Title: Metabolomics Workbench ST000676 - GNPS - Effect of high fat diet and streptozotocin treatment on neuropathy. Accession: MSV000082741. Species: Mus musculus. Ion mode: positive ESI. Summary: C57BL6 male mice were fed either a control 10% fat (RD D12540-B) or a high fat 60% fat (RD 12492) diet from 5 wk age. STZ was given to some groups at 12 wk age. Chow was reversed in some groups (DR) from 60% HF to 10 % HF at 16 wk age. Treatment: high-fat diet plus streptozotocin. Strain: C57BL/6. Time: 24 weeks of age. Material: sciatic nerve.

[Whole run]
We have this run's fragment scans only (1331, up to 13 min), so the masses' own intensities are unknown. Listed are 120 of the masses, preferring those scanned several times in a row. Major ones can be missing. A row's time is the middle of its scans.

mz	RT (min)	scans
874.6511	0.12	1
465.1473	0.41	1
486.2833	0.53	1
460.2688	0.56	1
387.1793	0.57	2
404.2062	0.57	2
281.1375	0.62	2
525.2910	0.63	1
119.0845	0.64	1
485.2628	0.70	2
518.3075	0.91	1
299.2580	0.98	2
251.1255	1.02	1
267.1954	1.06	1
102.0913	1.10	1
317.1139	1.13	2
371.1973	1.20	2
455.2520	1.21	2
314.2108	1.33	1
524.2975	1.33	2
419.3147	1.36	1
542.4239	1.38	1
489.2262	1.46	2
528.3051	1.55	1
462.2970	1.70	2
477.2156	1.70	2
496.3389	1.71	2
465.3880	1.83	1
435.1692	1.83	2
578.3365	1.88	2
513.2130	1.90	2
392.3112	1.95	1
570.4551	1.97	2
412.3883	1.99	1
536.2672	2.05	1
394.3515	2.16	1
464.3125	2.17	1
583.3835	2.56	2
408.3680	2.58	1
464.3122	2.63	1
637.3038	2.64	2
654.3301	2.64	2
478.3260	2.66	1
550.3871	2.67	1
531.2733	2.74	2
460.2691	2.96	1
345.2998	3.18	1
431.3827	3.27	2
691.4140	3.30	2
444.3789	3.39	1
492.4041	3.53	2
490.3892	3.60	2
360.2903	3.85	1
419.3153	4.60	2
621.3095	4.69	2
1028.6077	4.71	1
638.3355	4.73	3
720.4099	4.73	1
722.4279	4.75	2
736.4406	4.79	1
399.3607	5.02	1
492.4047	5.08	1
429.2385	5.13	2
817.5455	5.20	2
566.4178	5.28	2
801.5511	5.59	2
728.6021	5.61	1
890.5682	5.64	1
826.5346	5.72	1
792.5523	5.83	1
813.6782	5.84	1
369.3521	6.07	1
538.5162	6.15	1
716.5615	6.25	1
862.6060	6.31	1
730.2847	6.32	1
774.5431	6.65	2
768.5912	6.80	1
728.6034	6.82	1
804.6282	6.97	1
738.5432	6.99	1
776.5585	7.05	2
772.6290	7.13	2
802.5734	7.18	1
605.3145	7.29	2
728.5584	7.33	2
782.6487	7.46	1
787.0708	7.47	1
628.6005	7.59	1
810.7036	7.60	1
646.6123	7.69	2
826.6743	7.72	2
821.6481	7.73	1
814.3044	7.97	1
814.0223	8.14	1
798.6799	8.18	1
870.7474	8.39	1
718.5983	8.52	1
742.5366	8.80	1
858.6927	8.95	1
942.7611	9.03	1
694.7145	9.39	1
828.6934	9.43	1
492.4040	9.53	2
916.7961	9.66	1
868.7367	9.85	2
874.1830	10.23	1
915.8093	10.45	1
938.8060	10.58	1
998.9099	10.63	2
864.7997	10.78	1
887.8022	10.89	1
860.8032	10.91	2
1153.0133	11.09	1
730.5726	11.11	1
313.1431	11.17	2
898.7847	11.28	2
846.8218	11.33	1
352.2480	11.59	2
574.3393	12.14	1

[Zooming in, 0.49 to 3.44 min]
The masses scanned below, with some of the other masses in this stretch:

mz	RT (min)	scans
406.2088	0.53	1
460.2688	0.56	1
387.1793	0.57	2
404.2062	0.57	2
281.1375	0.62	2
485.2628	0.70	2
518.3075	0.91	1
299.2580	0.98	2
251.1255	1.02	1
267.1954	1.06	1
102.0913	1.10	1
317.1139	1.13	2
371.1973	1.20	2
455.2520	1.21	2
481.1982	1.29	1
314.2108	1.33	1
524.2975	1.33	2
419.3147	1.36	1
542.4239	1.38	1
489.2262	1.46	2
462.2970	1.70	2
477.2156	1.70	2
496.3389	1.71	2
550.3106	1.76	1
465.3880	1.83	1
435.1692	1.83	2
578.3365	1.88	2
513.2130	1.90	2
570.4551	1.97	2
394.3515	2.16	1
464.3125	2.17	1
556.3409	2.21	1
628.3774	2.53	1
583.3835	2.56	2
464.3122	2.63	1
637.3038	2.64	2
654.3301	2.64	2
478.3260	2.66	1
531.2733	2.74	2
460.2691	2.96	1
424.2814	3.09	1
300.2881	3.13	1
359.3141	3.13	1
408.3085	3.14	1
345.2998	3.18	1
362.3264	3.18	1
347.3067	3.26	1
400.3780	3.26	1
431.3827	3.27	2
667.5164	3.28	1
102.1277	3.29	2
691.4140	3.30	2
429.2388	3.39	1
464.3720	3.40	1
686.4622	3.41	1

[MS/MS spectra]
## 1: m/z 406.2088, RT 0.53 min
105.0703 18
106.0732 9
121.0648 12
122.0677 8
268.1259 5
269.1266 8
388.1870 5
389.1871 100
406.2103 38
Fragments with one fitting formula: 121.0648 C8H9O+, 105.0703 C8H9+.

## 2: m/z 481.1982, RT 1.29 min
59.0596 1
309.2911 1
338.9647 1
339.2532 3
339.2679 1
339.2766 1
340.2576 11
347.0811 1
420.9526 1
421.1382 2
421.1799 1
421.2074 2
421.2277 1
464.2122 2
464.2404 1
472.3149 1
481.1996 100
Best ion formula, uncertain: C26H34KO6+. This ion alone may not settle the call.

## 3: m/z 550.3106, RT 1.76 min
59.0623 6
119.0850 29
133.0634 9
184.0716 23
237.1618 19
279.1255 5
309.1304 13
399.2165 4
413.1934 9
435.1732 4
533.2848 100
The ion is best explained as C23H45ClN7O6+.
Peaks:
m/z 533.2848 C23H42ClN6O6+ (NH3 lost)
m/z 435.1732 C16H28ClN6O6+ (C7H17N lost)
m/z 399.2165 C19H32ClN4O3+ (C4H13N3O3 lost)
m/z 279.1255 C15H20ClN2O+
m/z 237.1618 C12H26ClO2+
m/z 119.0850 C9H11+

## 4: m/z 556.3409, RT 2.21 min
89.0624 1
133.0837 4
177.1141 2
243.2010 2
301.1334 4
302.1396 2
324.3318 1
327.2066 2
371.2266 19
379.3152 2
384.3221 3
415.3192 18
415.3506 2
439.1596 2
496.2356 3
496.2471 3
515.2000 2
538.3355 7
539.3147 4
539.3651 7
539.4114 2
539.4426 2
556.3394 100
Level 3: LPE 24:5 | C29H50NO7P | [M+H]+.
Peaks:
m/z 556.3394 C29H51NO7P+ precursor
m/z 539.3147 C29H48O7P+ (NH3 lost)
m/z 415.3192 C27H43O3+ (C2H8NO4P lost)
m/z 327.2066 C18H32O3P+

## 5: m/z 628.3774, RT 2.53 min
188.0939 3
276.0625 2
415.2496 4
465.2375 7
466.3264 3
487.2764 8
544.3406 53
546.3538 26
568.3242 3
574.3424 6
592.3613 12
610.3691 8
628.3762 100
Ranked ion formulas (unconfirmed): C31H54N3O10+ 0.14. Precursor loses H2O to 610.3691.

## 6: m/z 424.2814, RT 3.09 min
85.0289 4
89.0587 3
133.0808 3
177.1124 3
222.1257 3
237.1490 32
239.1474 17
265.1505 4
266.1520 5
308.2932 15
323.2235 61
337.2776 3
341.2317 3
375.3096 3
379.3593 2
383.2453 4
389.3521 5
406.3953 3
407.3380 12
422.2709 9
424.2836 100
Best ion formula, uncertain: C27H38NO3+. A better scan would help confirm this.
Peaks:
m/z 424.2836 C27H38NO3+ precursor
m/z 323.2235 C22H29NO+•
m/z 266.1520 C18H20NO+ (C9H18O2 lost)
m/z 237.1490 C14H21O3+ (C13H17N lost)
m/z 85.0289 C4H5O2+

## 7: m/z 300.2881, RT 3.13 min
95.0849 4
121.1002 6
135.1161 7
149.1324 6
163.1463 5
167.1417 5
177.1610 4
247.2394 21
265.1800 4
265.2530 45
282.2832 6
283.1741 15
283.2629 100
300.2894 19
The ion is C18H38NO2+. A better scan would help confirm this.
Peaks:
m/z 300.2894 C18H38NO2+ precursor
m/z 283.2629 C18H35O2+ (NH3 lost)
m/z 265.2530 C18H33O+ (H2O + NH3 lost)
m/z 149.1324 C11H17+
m/z 135.1161 C10H15+
m/z 121.1002 C9H13+
m/z 95.0849 C7H11+

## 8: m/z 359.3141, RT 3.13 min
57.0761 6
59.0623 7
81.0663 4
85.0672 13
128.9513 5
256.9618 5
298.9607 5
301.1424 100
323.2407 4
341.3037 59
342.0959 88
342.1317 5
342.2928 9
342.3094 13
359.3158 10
The ion is C21H43O4+. Some main peaks are unassigned, so the spectrum may be mixed.

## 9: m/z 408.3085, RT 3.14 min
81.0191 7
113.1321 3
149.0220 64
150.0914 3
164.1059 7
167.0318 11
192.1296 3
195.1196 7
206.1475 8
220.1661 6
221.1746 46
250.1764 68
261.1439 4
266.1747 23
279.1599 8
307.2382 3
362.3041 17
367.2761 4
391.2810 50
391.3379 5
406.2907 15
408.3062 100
Precursor loses NH3 to 391.2810, CH2O2 to 362.3041.

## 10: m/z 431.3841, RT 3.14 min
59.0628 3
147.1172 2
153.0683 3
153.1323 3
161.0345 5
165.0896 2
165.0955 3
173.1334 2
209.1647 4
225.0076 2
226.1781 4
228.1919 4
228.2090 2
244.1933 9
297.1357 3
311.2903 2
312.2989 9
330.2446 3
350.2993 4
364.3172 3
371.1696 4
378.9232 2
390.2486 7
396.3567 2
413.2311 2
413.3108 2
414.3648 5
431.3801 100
Fragments with one fitting formula: 147.1172 C11H15+.

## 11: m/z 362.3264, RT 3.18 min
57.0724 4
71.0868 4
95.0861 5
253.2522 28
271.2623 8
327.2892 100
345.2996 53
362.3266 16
Likely the lipid MG 17:0 (C20H40O4, [M+NH4]+).
Peaks:
m/z 362.3266 C20H44NO4+ precursor
m/z 345.2996 C20H41O4+ (NH3 lost)
m/z 327.2892 C20H39O3+ (H2O + NH3 lost)
m/z 271.2623 C17H35O2+ (C3H9NO2 lost)
m/z 253.2522 C17H33O+
m/z 95.0861 C7H11+

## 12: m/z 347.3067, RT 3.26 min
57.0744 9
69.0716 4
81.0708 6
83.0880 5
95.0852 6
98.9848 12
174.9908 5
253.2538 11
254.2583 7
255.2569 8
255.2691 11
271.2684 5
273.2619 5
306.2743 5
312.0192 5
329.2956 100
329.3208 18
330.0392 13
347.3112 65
Best ion formula, uncertain: C20H41O4+. The selected precursor is its M+2 isotope peak.

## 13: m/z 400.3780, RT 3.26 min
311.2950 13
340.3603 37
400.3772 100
The ion is C24H50NO3+. A better scan would help confirm this.

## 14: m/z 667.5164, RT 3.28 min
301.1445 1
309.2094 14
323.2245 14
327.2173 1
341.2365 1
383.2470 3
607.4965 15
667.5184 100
Ranked ion formulas (unconfirmed): C36H77O6P2+ 0.24; C38H72N2O5P+ 0.10. Precursor loses C2H4O2 to 607.4965.

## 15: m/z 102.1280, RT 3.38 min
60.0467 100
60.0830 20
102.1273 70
Best ion formula, uncertain: C6H16N+.

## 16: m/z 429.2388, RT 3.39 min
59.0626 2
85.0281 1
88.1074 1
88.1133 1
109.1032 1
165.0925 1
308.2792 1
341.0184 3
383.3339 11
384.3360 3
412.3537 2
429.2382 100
Best ion formula, uncertain: C24H38KO4+. This ion alone may not settle the call.

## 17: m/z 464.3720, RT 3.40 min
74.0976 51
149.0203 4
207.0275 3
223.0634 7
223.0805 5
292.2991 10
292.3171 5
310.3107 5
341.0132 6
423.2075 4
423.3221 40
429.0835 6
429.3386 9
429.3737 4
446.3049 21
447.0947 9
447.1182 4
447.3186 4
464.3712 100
Best ion formula, uncertain: C28H50NO4+. A better scan would help confirm this.

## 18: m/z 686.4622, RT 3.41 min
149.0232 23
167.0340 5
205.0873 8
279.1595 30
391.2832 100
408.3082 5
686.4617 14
Best ion formula, uncertain: C40H64NO8+. This ion alone may not settle the call.
Peaks:
m/z 686.4617 C40H64NO8+ precursor
m/z 391.2832 C24H39O4+
m/z 279.1595 C16H23O4+
m/z 167.0340 C8H7O4+
m/z 149.0232 C8H5O3+

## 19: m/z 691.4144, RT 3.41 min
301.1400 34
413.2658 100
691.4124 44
Best ion formula, uncertain: C40H60NaO8+.
Peaks:
m/z 691.4124 C40H60NaO8+ precursor
m/z 301.1400 C16H22NaO4+

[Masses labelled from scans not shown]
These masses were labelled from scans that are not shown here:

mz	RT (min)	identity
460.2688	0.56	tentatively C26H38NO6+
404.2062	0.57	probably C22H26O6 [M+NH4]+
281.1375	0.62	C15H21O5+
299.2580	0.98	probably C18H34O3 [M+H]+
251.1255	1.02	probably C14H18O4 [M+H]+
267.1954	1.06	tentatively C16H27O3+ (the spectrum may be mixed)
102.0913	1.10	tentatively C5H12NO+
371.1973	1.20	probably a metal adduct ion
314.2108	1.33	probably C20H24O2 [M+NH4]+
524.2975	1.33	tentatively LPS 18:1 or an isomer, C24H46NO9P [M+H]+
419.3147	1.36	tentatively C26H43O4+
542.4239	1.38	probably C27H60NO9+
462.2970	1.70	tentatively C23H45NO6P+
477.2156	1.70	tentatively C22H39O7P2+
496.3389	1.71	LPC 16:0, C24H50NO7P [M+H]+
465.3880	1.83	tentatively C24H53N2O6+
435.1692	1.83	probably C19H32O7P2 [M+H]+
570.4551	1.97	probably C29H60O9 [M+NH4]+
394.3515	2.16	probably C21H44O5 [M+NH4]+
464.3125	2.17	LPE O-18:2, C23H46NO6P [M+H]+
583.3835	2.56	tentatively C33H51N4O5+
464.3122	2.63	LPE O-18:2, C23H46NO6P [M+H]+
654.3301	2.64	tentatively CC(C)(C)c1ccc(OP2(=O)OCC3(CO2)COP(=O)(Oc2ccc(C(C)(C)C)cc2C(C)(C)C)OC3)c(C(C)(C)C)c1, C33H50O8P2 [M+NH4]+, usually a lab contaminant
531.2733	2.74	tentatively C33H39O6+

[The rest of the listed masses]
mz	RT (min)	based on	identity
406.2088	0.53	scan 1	unknown
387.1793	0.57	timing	probably [M+H]+ of the molecule that gives 404.2062 (C22H26O6)
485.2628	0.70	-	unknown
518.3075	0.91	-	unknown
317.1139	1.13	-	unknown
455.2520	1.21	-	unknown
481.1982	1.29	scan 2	tentatively C26H34KO6+
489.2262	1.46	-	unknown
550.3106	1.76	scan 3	C23H45ClN7O6+
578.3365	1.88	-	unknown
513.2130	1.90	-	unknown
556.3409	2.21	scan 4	LPE 24:5, C29H50NO7P [M+H]+
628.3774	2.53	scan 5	unknown
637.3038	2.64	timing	probably [M+H]+ of the molecule that gives 654.3301 (C33H50O8P2), usually a lab contaminant
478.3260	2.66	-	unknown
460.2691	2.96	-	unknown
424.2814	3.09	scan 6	tentatively C27H38NO3+
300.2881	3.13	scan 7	probably C18H38NO2+
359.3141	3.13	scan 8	probably C21H43O4+ (the spectrum may be mixed)
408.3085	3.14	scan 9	unknown
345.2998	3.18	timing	probably [M+H]+ of the molecule that gives 362.3264 (likely MG 17:0)
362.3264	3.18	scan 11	likely MG 17:0, C20H40O4 [M+NH4]+
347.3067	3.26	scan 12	perhaps an isotope peak of C20H41O4+
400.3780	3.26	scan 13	probably C24H50NO3+
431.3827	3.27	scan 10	unknown
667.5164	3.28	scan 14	unknown
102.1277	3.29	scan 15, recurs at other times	tentatively C6H16N+ (perhaps background, or a peak's tail)
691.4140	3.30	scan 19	tentatively C40H60NaO8+
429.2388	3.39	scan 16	tentatively C24H38KO4+
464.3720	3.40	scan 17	tentatively C28H50NO4+
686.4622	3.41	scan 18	tentatively C40H64NO8+

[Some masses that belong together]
- At 0.57 min, 2 masses probably come from one molecule, C22H26O6: 404.2062 [M+NH4]+ and 387.1793 [M+H]+.
- At 2.64 min, 2 masses probably come from one molecule, tentatively CC(C)(C)c1ccc(OP2(=O)OCC3(CO2)COP(=O)(Oc2ccc(C(C)(C)C)cc2C(C)(C)C)OC3)c(C(C)(C)C)c1 (C33H50O8P2), usually a lab contaminant: 654.3301 [M+NH4]+ and 637.3038 [M+H]+.
- At 3.18 min, 2 masses probably come from one molecule, likely MG 17:0 (C20H40O4): 362.3264 [M+NH4]+ and 345.2998 [M+H]+.